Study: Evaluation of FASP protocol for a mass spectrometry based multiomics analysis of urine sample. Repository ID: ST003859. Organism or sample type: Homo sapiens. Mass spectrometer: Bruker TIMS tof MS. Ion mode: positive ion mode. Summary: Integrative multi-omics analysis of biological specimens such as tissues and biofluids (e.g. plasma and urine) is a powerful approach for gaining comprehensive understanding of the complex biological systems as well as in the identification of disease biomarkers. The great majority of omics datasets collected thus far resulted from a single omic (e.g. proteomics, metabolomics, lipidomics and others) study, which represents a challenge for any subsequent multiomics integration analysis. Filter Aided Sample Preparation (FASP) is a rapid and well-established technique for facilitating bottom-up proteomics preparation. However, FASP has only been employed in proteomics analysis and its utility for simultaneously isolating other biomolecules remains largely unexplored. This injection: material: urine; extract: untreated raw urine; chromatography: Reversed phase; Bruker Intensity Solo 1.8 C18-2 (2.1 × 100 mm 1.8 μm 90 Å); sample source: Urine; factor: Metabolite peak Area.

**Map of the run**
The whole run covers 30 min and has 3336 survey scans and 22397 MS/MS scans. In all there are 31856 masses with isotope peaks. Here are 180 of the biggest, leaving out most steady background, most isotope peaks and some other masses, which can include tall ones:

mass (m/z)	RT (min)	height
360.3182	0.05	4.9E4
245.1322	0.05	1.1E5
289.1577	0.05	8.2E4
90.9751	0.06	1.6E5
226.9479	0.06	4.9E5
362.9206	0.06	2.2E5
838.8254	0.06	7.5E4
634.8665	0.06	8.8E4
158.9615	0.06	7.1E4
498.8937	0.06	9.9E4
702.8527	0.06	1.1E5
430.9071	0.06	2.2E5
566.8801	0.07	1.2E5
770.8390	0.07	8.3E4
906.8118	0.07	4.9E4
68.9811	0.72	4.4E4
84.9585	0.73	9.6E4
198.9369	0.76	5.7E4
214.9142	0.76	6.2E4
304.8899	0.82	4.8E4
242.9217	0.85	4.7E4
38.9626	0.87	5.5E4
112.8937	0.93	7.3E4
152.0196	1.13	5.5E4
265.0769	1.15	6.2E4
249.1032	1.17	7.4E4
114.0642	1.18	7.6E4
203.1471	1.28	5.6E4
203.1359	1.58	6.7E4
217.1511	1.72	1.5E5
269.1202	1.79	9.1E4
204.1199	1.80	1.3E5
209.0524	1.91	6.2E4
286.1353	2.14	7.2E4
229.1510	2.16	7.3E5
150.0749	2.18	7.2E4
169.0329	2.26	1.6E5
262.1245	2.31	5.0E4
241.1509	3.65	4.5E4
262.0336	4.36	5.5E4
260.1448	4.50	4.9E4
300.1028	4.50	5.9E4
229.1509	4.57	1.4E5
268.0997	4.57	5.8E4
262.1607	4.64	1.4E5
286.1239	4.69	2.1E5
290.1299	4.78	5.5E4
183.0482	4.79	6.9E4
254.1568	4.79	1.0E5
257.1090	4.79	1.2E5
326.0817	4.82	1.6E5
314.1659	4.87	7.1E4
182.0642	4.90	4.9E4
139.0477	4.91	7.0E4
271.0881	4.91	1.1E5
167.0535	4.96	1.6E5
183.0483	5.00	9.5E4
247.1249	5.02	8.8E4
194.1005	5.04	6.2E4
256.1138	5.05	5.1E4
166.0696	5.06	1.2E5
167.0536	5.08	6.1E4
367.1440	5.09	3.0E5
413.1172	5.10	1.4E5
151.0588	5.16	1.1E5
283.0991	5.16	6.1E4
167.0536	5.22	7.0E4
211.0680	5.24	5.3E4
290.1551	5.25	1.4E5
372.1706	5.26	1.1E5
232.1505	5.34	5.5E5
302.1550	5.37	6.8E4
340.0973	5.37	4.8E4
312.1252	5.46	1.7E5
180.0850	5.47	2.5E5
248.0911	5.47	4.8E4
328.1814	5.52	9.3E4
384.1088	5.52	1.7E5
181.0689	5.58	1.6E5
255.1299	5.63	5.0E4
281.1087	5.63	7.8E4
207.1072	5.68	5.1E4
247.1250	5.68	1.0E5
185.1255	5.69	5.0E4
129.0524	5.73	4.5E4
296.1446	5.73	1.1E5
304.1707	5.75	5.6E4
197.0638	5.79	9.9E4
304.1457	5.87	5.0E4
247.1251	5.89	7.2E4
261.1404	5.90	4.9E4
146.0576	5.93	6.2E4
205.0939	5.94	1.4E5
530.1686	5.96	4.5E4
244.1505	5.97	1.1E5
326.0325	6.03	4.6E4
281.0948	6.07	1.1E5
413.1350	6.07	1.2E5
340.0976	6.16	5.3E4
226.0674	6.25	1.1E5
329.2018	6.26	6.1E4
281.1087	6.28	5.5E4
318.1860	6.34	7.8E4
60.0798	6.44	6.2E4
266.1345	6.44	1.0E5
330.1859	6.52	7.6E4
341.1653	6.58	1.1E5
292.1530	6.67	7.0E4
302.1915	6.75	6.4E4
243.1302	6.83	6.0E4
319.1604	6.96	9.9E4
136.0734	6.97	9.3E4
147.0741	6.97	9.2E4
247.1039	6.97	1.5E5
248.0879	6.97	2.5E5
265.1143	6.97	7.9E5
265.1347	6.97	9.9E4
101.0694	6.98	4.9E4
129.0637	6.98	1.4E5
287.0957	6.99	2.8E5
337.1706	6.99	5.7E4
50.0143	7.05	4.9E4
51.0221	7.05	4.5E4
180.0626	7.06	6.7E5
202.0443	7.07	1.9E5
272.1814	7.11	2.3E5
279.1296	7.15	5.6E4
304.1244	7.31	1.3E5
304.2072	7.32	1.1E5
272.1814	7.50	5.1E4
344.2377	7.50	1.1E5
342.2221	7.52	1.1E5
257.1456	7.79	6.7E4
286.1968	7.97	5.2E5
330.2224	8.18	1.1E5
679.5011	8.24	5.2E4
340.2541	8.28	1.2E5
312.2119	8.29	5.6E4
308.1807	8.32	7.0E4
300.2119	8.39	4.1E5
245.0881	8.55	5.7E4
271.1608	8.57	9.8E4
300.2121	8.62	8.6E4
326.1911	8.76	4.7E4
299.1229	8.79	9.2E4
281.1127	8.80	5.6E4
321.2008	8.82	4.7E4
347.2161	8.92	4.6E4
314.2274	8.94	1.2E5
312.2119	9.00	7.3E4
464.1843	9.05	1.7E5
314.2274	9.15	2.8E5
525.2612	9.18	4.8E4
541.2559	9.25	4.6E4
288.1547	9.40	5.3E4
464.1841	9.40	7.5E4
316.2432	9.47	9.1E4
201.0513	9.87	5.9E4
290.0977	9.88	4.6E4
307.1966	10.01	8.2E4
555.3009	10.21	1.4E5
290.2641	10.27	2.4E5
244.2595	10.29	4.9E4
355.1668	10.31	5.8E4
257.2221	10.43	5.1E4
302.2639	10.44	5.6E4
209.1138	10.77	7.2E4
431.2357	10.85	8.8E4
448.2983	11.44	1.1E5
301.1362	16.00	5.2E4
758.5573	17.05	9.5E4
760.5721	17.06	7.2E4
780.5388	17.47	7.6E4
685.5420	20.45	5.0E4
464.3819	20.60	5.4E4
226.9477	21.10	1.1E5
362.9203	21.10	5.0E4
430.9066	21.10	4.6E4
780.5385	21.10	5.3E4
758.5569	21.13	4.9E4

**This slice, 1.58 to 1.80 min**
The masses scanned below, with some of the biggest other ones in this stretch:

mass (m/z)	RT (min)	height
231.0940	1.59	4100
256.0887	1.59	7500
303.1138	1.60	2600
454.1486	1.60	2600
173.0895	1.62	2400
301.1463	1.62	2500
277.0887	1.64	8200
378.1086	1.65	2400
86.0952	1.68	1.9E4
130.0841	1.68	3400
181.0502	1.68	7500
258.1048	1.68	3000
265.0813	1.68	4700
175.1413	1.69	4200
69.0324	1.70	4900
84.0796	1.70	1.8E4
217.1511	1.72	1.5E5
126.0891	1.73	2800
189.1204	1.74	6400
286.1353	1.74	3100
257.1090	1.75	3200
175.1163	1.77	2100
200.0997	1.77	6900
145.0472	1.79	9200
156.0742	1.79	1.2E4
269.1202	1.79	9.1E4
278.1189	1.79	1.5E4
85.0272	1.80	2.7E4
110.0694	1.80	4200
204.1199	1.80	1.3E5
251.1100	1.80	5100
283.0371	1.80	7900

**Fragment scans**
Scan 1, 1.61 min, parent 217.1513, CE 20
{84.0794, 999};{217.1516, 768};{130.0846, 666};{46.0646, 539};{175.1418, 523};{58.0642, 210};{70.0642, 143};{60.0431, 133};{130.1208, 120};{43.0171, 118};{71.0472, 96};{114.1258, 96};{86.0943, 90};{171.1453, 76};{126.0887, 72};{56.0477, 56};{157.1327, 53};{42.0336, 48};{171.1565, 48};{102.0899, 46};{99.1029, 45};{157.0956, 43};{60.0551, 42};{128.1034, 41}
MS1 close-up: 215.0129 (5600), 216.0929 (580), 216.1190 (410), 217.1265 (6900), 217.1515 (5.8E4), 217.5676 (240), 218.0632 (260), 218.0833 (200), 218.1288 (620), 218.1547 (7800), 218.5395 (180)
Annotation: Likely N2-acetyl,N6,N6-dimethyllysine, CC(=O)NC(CCCCN(C)C)C(=O)O (C10H20N2O3, [M+H]+). Estimated probability 0.71. Class: Carboxylic acids and derivatives.
Fragment ions:
- 42.0336 C2H4N+
- 43.0171 C2H3O+
- 46.0646 C2H8N+
- 56.0477 C3H6N+
- 58.0642 C3H8N+ dimethyliminium
- 60.0431 C2H6NO+
- 70.0642 C4H8N+
- 71.0472 C4H7O+
- 84.0794 C5H10N+
- 86.0943 C5H12N+ from *CCCN(C)C
- 102.0899 C5H12NO+
- 114.1258 C7H16N+
- 130.0846 C6H12NO2+ (C4H9NO lost)
- 130.1208 C7H16NO+ (C3H5NO2 lost)
- 157.0956 C7H13N2O2+ (C3H8O lost)
- 157.1327 C8H17N2O+ (C2H4O2 lost)
- 175.1418 C8H19N2O2+ (C2H2O lost)
- 217.1516 C10H21N2O3+ (precursor)
Chance of each structure for C10H20N2O3 [M+H]+:
- N2-acetyl,N6,N6-dimethyllysine, CC(=O)NC(CCCCN(C)C)C(=O)O: 0.71
- none of these: 0.29

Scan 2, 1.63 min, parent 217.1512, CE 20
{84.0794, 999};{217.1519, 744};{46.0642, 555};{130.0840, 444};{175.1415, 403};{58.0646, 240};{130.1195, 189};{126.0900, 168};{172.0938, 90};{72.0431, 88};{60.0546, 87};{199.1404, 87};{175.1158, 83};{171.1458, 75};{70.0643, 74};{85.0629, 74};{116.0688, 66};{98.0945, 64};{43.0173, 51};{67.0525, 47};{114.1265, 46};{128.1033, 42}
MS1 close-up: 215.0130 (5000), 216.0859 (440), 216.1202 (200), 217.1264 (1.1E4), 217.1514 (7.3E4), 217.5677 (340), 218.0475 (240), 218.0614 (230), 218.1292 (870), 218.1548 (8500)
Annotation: Likely N2-acetyl,N6,N6-dimethyllysine, CC(=O)NC(CCCCN(C)C)C(=O)O (C10H20N2O3, [M+H]+). Estimated probability 0.72. Class: Carboxylic acids and derivatives.
Fragment ions:
- 43.0173 C2H3O+
- 46.0642 C2H8N+
- 58.0646 C3H8N+ dimethyliminium
- 67.0525 C5H7+
- 70.0643 C4H8N+
- 72.0431 C3H6NO+
- 84.0794 C5H10N+
- 85.0629 C5H9O+
- 98.0945 C6H12N+
- 114.1265 C7H16N+
- 116.0688 C5H10NO2+
- 126.0900 C7H12NO+ (C3H9NO2 lost)
- 130.0840 C6H12NO2+ (C4H9NO lost)
- 175.1415 C8H19N2O2+ (C2H2O lost)
- 217.1519 C10H21N2O3+ (precursor)
Chance of each structure for C10H20N2O3 [M+H]+:
- N2-acetyl,N6,N6-dimethyllysine, CC(=O)NC(CCCCN(C)C)C(=O)O: 0.72
- none of these: 0.28

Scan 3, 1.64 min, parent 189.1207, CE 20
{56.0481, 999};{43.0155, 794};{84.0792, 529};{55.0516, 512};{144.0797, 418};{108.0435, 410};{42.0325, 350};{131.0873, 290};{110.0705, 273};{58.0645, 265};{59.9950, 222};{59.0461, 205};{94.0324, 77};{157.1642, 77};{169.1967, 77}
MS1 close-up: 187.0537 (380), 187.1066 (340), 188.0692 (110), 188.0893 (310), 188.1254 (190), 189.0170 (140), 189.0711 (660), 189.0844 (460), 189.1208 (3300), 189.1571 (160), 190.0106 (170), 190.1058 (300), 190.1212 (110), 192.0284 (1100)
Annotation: Likely formula C8H16N2O3 ([M+H]+, ion C8H17N2O3+). Estimated probability 0.81.
Fragment ions:
- 42.0325 C2H4N+
- 56.0481 C3H6N+
- 58.0645 C3H8N+
- 84.0792 C5H10N+
- 108.0435 C6H6NO+
Chance of each structure for C8H16N2O3 [M+H]+:
- N-alpha-acetyllysine, CC(=O)NC(CCCCN)C(=O)O: 0.13
- none of these: 0.87

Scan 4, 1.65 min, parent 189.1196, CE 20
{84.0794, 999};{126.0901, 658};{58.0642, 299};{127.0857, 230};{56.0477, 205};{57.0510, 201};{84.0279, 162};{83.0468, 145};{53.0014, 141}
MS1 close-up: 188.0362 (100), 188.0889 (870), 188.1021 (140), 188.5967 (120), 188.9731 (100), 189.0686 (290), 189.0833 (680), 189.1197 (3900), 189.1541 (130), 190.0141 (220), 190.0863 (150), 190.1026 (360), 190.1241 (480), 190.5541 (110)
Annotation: By mass alone: 56.0477 C3H6N+.

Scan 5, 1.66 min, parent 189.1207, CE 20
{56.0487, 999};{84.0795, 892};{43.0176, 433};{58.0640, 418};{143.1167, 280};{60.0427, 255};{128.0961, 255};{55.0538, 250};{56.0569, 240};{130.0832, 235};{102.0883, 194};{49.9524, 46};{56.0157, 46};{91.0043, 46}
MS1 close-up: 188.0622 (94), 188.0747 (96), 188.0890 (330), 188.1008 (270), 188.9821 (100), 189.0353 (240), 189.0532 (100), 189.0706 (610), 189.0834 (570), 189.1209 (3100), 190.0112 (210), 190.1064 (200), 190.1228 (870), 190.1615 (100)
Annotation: Losses from the precursor: CH2O2 to 143.1167. By mass alone: 84.0795 C5H10N+, 60.0427 C2H6NO+, 58.0640 C3H8N+, 56.0487 C3H6N+, 55.0538 C4H7+. Often a marker: 84.0795 (lysine or pipecolate immonium); isomers are possible.

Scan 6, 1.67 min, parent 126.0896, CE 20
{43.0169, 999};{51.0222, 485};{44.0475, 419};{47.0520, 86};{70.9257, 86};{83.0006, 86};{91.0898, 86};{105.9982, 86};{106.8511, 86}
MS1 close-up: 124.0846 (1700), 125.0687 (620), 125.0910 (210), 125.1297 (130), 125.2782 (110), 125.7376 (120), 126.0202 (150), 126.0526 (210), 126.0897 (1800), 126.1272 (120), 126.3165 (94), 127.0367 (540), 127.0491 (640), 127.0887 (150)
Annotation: Elutes with scan 2, which has this ion among its fragments, so it may be a piece broken off in the ion source. Without that clue: Ion formula C7H12NO+; adduct and structure open. This scan alone may not settle the call. Estimated probability 0.90.
Fragment ions:
- 43.0169 C2H3O+ (C5H9N lost)
- 44.0475 C2H6N+ (C5H6O lost)
- 51.0222 C4H3+ (C3H9NO lost)

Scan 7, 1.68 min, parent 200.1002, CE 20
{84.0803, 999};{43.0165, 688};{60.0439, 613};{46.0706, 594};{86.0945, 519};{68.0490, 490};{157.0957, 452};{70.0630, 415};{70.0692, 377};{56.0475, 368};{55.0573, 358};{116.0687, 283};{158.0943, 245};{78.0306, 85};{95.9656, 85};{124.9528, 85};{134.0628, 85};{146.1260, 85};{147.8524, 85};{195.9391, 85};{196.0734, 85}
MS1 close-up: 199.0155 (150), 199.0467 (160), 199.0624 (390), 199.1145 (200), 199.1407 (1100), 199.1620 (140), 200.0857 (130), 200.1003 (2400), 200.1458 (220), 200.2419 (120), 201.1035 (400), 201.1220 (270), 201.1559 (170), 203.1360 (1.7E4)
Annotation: Tentatively Acetylcitrulline, CC(=O)NC(CCCNC(N)=O)C(=O)O or a related isomer (C8H15N3O4, [M+H-H2O]+). Estimated probability 0.56. Class: Carboxylic acids and derivatives. This scan alone may not settle the call.
Fragment ions:
- 43.0165 C2H3O+
- 56.0475 C3H6N+
- 60.0439 C2H6NO+
- 68.0490 C4H6N+
- 70.0630 C4H8N+
- 84.0803 C5H10N+
- 86.0945 C5H12N+
- 116.0687 C5H10NO2+ (C3H4N2O lost)
- 157.0957 C7H13N2O2+ (HNCO lost)
Chance of each structure for C8H15N3O4 [M+H-H2O]+:
- Acetylcitrulline, CC(=O)NC(CCCNC(N)=O)C(=O)O: 0.36
- none of these: 0.64

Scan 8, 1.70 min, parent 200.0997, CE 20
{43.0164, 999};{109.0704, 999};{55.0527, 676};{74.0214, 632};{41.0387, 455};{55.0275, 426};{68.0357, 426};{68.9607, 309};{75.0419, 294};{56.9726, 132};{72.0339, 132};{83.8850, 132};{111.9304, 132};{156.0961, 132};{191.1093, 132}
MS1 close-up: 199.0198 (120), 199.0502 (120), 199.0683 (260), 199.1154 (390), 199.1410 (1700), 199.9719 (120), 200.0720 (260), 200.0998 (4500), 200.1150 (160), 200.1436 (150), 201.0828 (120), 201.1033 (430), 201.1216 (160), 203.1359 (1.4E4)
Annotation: Best ion formula, uncertain: C8H14N3O3+. Estimated probability 0.84. Class: Carboxylic acids and derivatives. This scan alone may not settle the call.
Fragment ions:
- 41.0387 C3H5+
- 55.0275 C2H3N2+
- 55.0527 C4H7+
- 74.0214 C2H4NO2+

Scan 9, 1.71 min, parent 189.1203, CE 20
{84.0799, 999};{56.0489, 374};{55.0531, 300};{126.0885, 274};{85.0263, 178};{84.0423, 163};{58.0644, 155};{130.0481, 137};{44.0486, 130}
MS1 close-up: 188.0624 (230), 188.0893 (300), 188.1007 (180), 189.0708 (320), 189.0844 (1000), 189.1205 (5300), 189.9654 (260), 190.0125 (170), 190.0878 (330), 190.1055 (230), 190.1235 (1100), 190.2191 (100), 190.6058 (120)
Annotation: Ion formula C8H17N2O3+; adduct and structure open. Estimated probability 0.93. Class: Carboxylic acids and derivatives.
Fragment ions:
- 44.0486 C2H6N+
- 55.0531 C4H7+
- 56.0489 C3H6N+
- 58.0644 C3H8N+
- 84.0423 C4H6NO+
- 84.0799 C5H10N+
- 85.0263 C4H5O2+
- 130.0481 C5H8NO3+ (C3H9N lost)
Chance of each structure for C8H16N2O3 [M+H]+:
- N-alpha-acetyllysine, CC(=O)NC(CCCCN)C(=O)O: 0.19
- none of these: 0.81

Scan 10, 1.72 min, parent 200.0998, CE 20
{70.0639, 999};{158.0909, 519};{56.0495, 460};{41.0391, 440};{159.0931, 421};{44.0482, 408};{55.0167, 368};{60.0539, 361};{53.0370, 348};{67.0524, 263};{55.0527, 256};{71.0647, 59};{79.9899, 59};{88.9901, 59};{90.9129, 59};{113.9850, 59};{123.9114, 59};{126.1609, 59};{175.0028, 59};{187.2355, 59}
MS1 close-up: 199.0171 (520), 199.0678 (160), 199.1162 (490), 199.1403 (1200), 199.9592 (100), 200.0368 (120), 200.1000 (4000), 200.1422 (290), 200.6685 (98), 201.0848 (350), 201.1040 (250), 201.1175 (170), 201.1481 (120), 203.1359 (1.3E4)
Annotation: Tentatively Acetylcitrulline, CC(=O)NC(CCCNC(N)=O)C(=O)O or a related isomer (C8H15N3O4, [M+H-H2O]+). Estimated probability 0.55. Class: Carboxylic acids and derivatives. This scan alone may not settle the call.
Fragment ions:
- 41.0391 C3H5+
- 44.0482 C2H6N+
- 53.0370 C4H5+
- 55.0167 C3H3O+
- 55.0527 C4H7+
- 56.0495 C3H6N+
- 67.0524 C5H7+
- 70.0639 C4H8N+
- 158.0909 C6H12N3O2+ (C2H2O lost)
Chance of each structure for C8H15N3O4 [M+H-H2O]+:
- Acetylcitrulline, CC(=O)NC(CCCNC(N)=O)C(=O)O: 0.32
- none of these: 0.68

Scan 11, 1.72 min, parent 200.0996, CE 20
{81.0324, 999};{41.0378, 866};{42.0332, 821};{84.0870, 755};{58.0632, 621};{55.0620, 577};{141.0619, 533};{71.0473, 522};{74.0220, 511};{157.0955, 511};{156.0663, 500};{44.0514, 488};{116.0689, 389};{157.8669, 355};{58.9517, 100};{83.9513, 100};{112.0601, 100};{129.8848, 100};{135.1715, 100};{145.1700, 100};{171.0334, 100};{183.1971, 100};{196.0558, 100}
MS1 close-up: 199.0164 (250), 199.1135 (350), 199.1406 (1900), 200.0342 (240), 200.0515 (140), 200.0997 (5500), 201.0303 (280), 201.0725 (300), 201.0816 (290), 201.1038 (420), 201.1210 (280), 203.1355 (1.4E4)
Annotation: Tentatively Acetylcitrulline, CC(=O)NC(CCCNC(N)=O)C(=O)O or a related isomer (C8H15N3O4, [M+H-H2O]+). This scan alone may not settle the call. Estimated probability 0.55.
Fragment ions:
- 41.0378 C3H5+
- 42.0332 C2H4N+
- 58.0632 C3H8N+
- 74.0220 C2H4NO2+
- 81.0324 C5H5O+
- 116.0689 C5H10NO2+ (C3H4N2O lost)
- 156.0663 C7H10NO3+ (CH4N2 lost)
- 157.0955 C7H13N2O2+ (HNCO lost)
Chance of each structure for C8H15N3O4 [M+H-H2O]+:
- Acetylcitrulline, CC(=O)NC(CCCNC(N)=O)C(=O)O: 0.36
- none of these: 0.64

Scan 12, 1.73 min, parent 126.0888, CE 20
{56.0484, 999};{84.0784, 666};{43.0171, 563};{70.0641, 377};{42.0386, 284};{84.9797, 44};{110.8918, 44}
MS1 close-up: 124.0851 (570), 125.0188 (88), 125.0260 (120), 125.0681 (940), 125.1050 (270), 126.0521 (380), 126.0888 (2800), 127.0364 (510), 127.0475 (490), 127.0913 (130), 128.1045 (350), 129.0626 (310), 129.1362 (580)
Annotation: Comes out with scan 2, which has this ion among its fragments, so it may be a piece broken off in the ion source. From this scan alone: Losses from the precursor: C2H2O to 84.0784. By mass alone: 70.0641 C4H8N+, 56.0484 C3H6N+, 43.0171 C2H3O+. Often a marker: 70.0641 (proline immonium); isomers are possible.

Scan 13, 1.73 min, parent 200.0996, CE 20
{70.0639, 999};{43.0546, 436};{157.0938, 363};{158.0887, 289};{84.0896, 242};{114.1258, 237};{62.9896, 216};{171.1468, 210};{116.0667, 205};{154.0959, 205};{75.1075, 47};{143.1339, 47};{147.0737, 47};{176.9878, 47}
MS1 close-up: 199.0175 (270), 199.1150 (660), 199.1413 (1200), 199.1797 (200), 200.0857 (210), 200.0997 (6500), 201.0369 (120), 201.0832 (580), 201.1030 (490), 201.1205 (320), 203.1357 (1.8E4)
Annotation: Best ion formula, uncertain: C8H14N3O3+. This scan alone may not settle the call. Much of the strong signal is not assigned to this ion.

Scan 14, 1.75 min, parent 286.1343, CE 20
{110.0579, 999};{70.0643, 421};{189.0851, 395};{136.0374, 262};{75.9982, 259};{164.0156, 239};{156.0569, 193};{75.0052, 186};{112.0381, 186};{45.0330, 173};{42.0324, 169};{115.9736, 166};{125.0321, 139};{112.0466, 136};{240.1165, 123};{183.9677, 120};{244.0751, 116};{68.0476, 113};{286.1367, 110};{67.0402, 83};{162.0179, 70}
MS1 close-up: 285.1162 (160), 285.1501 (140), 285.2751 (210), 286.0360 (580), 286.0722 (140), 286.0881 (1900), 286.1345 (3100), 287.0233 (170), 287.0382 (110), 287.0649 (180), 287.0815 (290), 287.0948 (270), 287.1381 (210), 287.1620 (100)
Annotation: By mass alone: 70.0643 C4H8N+, 45.0330 C2H5O+, 42.0324 C2H4N+. Often a marker: 70.0643 (proline immonium); isomers are possible.

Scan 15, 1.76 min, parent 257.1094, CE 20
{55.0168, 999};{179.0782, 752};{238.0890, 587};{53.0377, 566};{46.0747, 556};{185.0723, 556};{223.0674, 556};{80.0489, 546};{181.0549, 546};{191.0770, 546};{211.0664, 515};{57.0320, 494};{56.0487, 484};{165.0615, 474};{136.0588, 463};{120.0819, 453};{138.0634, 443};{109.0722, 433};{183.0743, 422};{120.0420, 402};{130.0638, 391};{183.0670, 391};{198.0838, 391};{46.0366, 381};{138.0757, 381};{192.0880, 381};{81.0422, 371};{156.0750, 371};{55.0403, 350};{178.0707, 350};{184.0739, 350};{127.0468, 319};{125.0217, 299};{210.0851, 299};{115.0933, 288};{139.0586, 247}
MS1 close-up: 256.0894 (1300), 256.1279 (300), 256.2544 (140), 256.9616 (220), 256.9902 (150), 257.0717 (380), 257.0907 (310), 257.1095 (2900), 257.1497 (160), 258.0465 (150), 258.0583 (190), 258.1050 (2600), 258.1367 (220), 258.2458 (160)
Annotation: Losses from the precursor: C2H6O to 211.0664. By mass alone: 57.0320 C3H5O+, 56.0487 C3H6N+, 55.0168 C3H3O+.

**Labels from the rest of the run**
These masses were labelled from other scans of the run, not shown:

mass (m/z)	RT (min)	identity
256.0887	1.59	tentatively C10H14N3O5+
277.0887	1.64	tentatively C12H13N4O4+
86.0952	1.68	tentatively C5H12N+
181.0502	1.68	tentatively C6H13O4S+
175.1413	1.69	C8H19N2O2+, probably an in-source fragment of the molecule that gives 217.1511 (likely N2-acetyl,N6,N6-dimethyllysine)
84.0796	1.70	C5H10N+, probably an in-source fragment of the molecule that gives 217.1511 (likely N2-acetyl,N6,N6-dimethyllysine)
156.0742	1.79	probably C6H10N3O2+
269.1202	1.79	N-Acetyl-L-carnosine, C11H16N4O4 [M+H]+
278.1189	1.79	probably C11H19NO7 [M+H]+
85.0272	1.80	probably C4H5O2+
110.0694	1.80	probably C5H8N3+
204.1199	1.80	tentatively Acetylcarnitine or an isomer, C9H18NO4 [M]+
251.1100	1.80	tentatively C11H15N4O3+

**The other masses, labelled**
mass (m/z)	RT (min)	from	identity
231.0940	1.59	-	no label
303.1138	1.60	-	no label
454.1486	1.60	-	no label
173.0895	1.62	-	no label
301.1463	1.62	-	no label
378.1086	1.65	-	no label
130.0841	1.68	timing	probably an in-source fragment of the molecule that gives 217.1511 (likely N2-acetyl,N6,N6-dimethyllysine)
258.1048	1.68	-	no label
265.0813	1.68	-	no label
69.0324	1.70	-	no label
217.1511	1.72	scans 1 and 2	likely N2-acetyl,N6,N6-dimethyllysine, C10H20N2O3 [M+H]+
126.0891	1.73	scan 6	probably C7H12NO+
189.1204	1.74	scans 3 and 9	probably C8H16N2O3 [M+H]+
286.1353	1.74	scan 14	no label
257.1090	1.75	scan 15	no label
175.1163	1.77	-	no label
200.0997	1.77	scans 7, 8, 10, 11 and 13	tentatively Acetylcitrulline or an isomer, C8H15N3O4 [M+H-H2O]+
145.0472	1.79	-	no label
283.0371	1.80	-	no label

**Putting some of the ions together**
- At 1.72 min, 4 masses probably come from one molecule, likely N2-acetyl,N6,N6-dimethyllysine (C10H20N2O3): 217.1511 [M+H]+, 84.0796 fragment, 130.0841 fragment and 175.1413 fragment.